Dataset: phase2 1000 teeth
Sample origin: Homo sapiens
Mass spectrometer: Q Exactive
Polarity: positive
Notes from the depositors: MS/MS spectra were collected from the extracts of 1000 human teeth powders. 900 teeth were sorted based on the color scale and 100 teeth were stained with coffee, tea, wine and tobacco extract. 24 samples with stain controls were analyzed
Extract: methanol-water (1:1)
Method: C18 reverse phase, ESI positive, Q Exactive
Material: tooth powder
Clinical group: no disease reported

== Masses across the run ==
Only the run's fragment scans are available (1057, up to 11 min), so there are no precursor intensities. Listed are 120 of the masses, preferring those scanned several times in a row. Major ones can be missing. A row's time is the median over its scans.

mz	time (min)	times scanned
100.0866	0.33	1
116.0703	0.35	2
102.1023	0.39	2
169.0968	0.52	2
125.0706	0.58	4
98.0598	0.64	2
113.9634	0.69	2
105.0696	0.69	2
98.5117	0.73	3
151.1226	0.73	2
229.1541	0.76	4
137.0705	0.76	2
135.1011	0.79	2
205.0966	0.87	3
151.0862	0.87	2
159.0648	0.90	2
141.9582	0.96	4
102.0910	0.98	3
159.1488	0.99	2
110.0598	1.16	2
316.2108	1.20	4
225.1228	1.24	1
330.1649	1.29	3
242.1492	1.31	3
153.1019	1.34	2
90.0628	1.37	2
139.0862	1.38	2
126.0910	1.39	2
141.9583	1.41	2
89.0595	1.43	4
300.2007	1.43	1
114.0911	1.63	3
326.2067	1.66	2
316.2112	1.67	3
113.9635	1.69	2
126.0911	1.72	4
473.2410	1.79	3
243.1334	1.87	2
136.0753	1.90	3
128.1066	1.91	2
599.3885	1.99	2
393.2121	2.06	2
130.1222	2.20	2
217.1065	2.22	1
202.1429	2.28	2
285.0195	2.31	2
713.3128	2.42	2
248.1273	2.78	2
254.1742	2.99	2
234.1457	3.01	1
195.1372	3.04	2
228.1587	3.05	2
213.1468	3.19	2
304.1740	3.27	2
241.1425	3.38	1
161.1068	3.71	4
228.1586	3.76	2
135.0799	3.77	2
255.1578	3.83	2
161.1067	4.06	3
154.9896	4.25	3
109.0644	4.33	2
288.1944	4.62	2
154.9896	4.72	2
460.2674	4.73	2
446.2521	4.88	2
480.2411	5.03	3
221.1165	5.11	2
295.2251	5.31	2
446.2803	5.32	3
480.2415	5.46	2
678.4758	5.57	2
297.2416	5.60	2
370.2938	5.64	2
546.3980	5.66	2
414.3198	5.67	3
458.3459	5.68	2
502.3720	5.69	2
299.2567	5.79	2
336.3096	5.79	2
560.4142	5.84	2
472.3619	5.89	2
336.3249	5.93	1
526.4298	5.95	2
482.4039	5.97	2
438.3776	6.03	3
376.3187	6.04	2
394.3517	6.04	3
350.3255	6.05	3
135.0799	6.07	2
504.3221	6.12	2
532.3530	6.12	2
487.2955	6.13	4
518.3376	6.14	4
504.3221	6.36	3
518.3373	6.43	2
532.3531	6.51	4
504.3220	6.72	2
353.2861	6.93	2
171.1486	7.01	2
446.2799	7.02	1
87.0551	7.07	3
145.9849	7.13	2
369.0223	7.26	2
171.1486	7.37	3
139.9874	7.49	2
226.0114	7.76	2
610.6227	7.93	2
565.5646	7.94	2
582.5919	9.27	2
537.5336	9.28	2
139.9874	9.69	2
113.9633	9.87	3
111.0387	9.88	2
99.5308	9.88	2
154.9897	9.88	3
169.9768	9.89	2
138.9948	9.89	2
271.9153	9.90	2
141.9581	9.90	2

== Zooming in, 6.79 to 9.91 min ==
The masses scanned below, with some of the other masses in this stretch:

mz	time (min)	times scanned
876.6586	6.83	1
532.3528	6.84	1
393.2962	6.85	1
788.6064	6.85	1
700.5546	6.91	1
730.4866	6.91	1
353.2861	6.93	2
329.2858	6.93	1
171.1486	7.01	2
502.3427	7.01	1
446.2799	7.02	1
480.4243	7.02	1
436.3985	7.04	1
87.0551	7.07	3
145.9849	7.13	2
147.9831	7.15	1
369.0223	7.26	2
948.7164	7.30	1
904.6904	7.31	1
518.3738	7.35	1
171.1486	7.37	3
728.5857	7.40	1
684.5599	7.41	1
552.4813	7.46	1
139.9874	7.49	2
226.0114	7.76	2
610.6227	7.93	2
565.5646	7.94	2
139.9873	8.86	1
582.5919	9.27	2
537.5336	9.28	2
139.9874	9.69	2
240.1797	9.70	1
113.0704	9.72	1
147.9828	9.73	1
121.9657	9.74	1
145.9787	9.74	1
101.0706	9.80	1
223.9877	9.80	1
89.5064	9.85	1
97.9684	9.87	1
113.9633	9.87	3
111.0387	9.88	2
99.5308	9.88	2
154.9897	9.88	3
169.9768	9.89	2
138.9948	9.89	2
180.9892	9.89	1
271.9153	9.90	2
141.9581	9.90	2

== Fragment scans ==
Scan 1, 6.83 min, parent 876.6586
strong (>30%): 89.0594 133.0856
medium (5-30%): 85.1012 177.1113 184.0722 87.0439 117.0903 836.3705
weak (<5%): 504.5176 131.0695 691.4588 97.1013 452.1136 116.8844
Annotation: [M+NH4]+ of C44H90O15; a weak lead is CCCCCCCCCCCCCCCCOCCOCCOCCOCCOCCOCCOCCOCCOCCOCCOCCOCCOCCOCCO or something close to it. Confidence 0.52.
Possible structures for C44H90O15 [M+NH4]+ (probability): CCCCCCCCCCCCCCCCOCCOCCOCCOCCOCCOCCOCCOCCOCCOCCOCCOCCOCCOCCO, p=0.43; none of these, p=0.57
Fragment ions: 177.1113: C8H17O4+; 133.0856: C6H13O3+; 131.0695: C6H11O3+; 117.0903: C6H13O2+; 97.1013: C7H13+; 89.0594: C4H9O2+; 87.0439: C4H7O2+; 85.1012: C6H13+

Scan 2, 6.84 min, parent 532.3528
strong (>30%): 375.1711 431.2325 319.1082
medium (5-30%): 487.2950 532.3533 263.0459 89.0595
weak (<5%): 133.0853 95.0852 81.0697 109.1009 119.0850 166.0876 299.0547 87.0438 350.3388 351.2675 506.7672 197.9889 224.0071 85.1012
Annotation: Tentative composition C31H48NO6+. What was isolated is the M+2 isotope of that ion.

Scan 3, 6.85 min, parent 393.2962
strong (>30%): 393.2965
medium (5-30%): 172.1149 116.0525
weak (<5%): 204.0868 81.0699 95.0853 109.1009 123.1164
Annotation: Tentative composition C22H42NaO4+. A better scan would help confirm this.

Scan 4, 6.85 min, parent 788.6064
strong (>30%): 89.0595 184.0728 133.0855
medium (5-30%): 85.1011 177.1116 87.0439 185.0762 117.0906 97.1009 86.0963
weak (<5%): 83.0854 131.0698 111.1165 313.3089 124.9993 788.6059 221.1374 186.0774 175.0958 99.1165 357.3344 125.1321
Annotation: Low-mass fragments fit 133.0855 C6H13O3+, 117.0906 C6H13O2+, 97.1009 C7H13+, 89.0595 C4H9O2+, 87.0439 C4H7O2+, 86.0963 C5H12N+, 85.1011 C6H13+. Possible markers: 133.0855 (polyethylene glycol unit), 89.0595 (polyethylene glycol unit).

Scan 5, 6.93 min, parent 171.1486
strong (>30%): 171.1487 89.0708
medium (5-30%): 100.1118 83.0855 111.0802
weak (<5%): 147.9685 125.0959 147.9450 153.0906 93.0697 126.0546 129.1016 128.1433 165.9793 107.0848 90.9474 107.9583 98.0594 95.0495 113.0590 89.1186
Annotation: Likely formula C9H18N2O ([M+H]+, ion C9H19N2O+). Confidence 0.96.
Possible structures for C9H18N2O [M+H]+ (probability): 1-Cyclohexyl-3-ethylurea, CCNC(=O)NC1CCCCC1, p=0.23; 2-amino-N-cyclohexylpropanamide, CC(N)C(=O)NC1CCCCC1, p=0.07; none of these, p=0.70
Fragment ions: 171.1487: C9H19N2O+ precursor; 111.0802: C7H11O+ (C2H8N2 lost); 100.1118: C6H14N+ (C3H5NO lost); 89.0708: C3H9N2O+ (C6H10 lost); 83.0855: C6H11+ (C3H8N2O lost)

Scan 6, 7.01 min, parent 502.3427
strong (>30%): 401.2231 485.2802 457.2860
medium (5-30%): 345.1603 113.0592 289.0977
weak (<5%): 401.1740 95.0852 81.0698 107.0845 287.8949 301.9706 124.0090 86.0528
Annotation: Precursor loses C2H7N to 457.2860. Low-mass fragments fit 113.0592 C6H9O2+.

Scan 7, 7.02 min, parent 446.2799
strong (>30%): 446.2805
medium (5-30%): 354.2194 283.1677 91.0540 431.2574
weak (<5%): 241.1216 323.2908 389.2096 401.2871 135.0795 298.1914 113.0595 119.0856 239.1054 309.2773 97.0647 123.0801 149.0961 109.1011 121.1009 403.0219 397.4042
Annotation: Tentative composition C27H41ClNO2+. Confidence 0.50.
Possible structures for C27H41ClNO2 [M]+ (probability): Strepthonium A, CC(C)(C)CC(C)(C)c1ccc(OCCOCC[N+](C)(C)Cc2ccccc2)c(Cl)c1, p=0.13; none of these, p=0.87
Fragment ions: 446.2805: C27H41ClNO2+ precursor; 431.2574: C26H38ClNO2+•; 389.2096: C23H32ClNO2+•; 354.2194: C20H33ClNO2+ (C7H8 lost); 309.2773: C20H37O2+; 298.1914: C17H29ClNO+; 283.1677: C19H23O2+; 241.1216: C16H17O2+; 239.1054: C16H15O2+; 149.0961: C10H13O+; 135.0795: C9H11O+; 123.0801: C8H11O+; 121.1009: C9H13+; 119.0856: C9H11+; 113.0595: C6H9O2+; 109.1011: C8H13+; 97.0647: C6H9O+; 91.0540: C7H7+

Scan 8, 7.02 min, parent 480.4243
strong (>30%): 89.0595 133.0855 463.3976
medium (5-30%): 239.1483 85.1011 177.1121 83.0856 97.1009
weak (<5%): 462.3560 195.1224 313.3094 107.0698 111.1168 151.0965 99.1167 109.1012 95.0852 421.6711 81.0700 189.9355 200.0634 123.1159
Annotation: [M+NH4]+ of C26H54O6; a weak lead is 2-[2-[2-[2-(2-hexadecoxyethoxy)ethoxy]ethoxy]ethoxy]ethanol, CCCCCCCCCCCCCCCCOCCOCCOCCOCCOCCO or something close to it. Confidence 0.69. Class: Organooxygen compounds.
Fragment ions: 463.3976: C26H55O6+ (NH3 lost); 239.1483: C10H23O6+; 97.1009: C7H13+; 85.1011: C6H13+; 83.0856: C6H11+

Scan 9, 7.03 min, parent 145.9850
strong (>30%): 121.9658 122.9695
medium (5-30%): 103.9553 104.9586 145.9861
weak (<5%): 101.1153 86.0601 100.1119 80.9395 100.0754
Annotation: Likely inorganic or metal-containing ion. Confidence 0.80.

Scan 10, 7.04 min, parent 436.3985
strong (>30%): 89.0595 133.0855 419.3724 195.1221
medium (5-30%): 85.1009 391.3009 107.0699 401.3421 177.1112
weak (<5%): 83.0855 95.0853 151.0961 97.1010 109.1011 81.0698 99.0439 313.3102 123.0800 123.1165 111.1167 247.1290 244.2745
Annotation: [M+NH4]+ of C24H50O5; probably 2-[2-[2-(2-hexadecoxyethoxy)ethoxy]ethoxy]ethanol, CCCCCCCCCCCCCCCCOCCOCCOCCOCCO or a near isomer. Confidence 0.72.
Fragment ions: 419.3724: C24H51O5+ (NH3 lost); 195.1221: C8H19O5+; 151.0961: C6H15O4+; 107.0699: C4H11O3+; 95.0853: C7H11+; 85.1009: C6H13+; 83.0855: C6H11+

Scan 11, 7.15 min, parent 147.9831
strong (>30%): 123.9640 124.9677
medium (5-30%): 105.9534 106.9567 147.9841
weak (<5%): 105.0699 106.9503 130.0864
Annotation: Likely inorganic or metal-containing ion. Confidence 0.80.

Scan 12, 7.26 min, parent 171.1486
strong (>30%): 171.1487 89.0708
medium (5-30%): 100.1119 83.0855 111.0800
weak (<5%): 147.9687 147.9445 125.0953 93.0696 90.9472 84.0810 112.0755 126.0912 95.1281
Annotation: Likely formula C9H18N2O ([M+H]+, ion C9H19N2O+). Confidence 0.98.
Possible structures for C9H18N2O [M+H]+ (probability): 1-Cyclohexyl-3-ethylurea, CCNC(=O)NC1CCCCC1, p=0.24; 2-amino-N-cyclohexylpropanamide, CC(N)C(=O)NC1CCCCC1, p=0.07; none of these, p=0.69
Fragment ions: 171.1487: C9H19N2O+ precursor; 111.0800: C7H11O+ (C2H8N2 lost); 100.1119: C6H14N+ (C3H5NO lost); 89.0708: C3H9N2O+ (C6H10 lost); 83.0855: C6H11+ (C3H8N2O lost)

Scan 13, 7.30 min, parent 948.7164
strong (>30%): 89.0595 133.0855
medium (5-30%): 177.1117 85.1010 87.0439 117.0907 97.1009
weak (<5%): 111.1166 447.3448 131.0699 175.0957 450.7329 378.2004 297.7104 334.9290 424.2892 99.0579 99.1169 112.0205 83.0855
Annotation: Likely formula C48H98O16 ([M+NH4]+, ion C48H102NO16+). Confidence 0.89.
Possible structures for C48H98O16 [M+NH4]+ (probability): CCCCCCCCCCCCCCCCCCOCCOCCOCCOCCOCCOCCOCCOCCOCCOCCOCCOCCOCCOCCOCCO, p=0.48; none of these, p=0.52
Fragment ions: 177.1117: C8H17O4+; 133.0855: C6H13O3+; 117.0907: C6H13O2+; 97.1009: C7H13+; 89.0595: C4H9O2+; 87.0439: C4H7O2+; 85.1010: C6H13+

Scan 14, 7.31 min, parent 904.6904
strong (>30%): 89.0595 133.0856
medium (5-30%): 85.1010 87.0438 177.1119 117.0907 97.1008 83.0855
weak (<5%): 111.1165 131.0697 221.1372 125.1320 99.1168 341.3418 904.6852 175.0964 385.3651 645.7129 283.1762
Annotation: Likely formula C46H94O15 ([M+NH4]+, ion C46H98NO15+). Confidence 0.88. Class: Organooxygen compounds.
Possible structures for C46H94O15 [M+NH4]+ (probability): CCCCCCCCCCCCCCCCCCOCCOCCOCCOCCOCCOCCOCCOCCOCCOCCOCCOCCOCCOCCO, p=0.48; none of these, p=0.52
Fragment ions: 904.6852: C46H98NO15+ precursor; 177.1119: C8H17O4+; 133.0856: C6H13O3+; 131.0697: C6H11O3+; 117.0907: C6H13O2+; 111.1165: C8H15+; 97.1008: C7H13+; 89.0595: C4H9O2+; 87.0438: C4H7O2+; 85.1010: C6H13+; 83.0855: C6H11+

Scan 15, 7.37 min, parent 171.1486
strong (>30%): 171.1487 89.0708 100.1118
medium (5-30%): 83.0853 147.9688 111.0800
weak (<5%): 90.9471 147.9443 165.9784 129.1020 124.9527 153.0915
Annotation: Likely formula C9H18N2O ([M+H]+, ion C9H19N2O+). Confidence 0.98.
Possible structures for C9H18N2O [M+H]+ (probability): 1-Cyclohexyl-3-ethylurea, CCNC(=O)NC1CCCCC1, p=0.24; 2-amino-N-cyclohexylpropanamide, CC(N)C(=O)NC1CCCCC1, p=0.07; none of these, p=0.69
Fragment ions: 171.1487: C9H19N2O+ precursor; 111.0800: C7H11O+ (C2H8N2 lost); 100.1118: C6H14N+ (C3H5NO lost); 89.0708: C3H9N2O+ (C6H10 lost); 83.0853: C6H11+ (C3H8N2O lost)

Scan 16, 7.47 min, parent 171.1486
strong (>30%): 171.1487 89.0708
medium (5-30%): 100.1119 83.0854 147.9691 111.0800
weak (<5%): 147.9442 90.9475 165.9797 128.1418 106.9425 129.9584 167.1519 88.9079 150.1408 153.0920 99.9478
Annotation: Likely formula C9H18N2O ([M+H]+, ion C9H19N2O+). Confidence 0.97.
Possible structures for C9H18N2O [M+H]+ (probability): 1-Cyclohexyl-3-ethylurea, CCNC(=O)NC1CCCCC1, p=0.24; 2-amino-N-cyclohexylpropanamide, CC(N)C(=O)NC1CCCCC1, p=0.07; none of these, p=0.69
Fragment ions: 171.1487: C9H19N2O+ precursor; 111.0800: C7H11O+ (C2H8N2 lost); 100.1119: C6H14N+ (C3H5NO lost); 89.0708: C3H9N2O+ (C6H10 lost); 83.0854: C6H11+ (C3H8N2O lost)

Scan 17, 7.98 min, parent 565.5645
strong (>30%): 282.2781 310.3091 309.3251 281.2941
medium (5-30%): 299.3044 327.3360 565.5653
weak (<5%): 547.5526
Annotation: The ion is C36H73N2O2+. Confidence 1.00. Class: Fatty Acyls.
Fragment ions: 565.5653: C36H73N2O2+ precursor; 327.3360: C20H43N2O+; 310.3091: C20H40NO+; 309.3251: C20H41N2+; 299.3044: C18H39N2O+; 282.2781: C18H36NO+; 281.2941: C18H37N2+

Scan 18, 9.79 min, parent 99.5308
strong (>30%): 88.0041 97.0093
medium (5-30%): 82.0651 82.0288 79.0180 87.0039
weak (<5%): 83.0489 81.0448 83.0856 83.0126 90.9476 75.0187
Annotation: Unassigned.

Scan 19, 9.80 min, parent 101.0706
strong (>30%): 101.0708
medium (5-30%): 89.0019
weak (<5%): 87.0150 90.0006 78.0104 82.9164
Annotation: Tentative composition C4H9N2O+. A better scan would help confirm this.

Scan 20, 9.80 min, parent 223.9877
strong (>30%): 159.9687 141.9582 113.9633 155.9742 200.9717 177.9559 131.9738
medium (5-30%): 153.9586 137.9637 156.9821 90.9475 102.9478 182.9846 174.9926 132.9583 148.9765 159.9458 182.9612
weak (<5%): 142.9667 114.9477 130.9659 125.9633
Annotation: Likely inorganic or metal-containing ion. Confidence 0.80.

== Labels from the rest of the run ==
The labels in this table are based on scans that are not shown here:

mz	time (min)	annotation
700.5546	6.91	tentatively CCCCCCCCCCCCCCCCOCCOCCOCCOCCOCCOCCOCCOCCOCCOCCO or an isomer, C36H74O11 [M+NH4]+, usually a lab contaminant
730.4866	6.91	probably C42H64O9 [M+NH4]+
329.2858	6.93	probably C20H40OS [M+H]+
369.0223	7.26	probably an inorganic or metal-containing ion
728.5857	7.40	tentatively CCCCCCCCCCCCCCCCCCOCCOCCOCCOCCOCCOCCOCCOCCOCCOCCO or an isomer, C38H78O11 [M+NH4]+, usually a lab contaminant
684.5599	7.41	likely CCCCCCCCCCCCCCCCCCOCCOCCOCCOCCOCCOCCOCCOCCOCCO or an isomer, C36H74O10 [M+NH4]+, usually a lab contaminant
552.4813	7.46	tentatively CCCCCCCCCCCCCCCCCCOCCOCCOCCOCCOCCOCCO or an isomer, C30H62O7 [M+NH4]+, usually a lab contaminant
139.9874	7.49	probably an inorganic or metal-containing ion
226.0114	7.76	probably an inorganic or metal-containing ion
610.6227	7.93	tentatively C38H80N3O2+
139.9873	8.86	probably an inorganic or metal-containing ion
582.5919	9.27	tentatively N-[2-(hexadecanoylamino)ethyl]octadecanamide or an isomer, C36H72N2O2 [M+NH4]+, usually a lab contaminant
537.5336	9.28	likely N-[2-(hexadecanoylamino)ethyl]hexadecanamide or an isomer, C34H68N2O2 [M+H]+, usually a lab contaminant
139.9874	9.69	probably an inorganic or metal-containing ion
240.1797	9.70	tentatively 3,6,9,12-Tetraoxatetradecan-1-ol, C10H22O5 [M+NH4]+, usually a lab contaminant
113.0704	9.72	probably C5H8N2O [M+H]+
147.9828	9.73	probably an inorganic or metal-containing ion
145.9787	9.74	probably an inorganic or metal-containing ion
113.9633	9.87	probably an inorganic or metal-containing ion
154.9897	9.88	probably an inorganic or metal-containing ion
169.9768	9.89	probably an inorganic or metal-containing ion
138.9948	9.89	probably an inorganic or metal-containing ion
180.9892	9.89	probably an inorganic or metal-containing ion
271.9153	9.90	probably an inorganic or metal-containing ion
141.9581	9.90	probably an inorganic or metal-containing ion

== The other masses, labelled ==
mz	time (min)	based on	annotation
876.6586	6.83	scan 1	tentatively CCCCCCCCCCCCCCCCOCCOCCOCCOCCOCCOCCOCCOCCOCCOCCOCCOCCOCCOCCO or an isomer, C44H90O15 [M+NH4]+, usually a lab contaminant
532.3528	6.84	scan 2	perhaps an isotope peak of C31H48NO6+
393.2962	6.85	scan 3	tentatively C22H42NaO4+
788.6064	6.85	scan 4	unlabelled
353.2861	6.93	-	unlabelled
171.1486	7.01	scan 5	probably C9H18N2O [M+H]+
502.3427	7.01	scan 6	unlabelled
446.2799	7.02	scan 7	tentatively C27H41ClNO2+
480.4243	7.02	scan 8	tentatively 2-[2-[2-[2-(2-hexadecoxyethoxy)ethoxy]ethoxy]ethoxy]ethanol or an isomer, C26H54O6 [M+NH4]+, usually a lab contaminant
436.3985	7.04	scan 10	likely 2-[2-[2-(2-hexadecoxyethoxy)ethoxy]ethoxy]ethanol or an isomer, C24H50O5 [M+NH4]+, usually a lab contaminant
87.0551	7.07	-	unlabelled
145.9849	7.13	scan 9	probably an inorganic or metal-containing ion
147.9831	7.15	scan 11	probably an inorganic or metal-containing ion
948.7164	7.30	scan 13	probably C48H98O16 [M+NH4]+, in a PEG-type series, so probably a contaminant
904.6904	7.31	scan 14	probably C46H94O15 [M+NH4]+, in a PEG-type series, so probably a contaminant
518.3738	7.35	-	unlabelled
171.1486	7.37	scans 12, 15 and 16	probably C9H18N2O [M+H]+
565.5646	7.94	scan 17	C36H73N2O2+
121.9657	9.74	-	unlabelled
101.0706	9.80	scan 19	tentatively C4H9N2O+
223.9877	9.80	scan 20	probably an inorganic or metal-containing ion
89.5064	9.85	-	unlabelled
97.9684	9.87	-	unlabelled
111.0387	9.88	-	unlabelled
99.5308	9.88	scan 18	unlabelled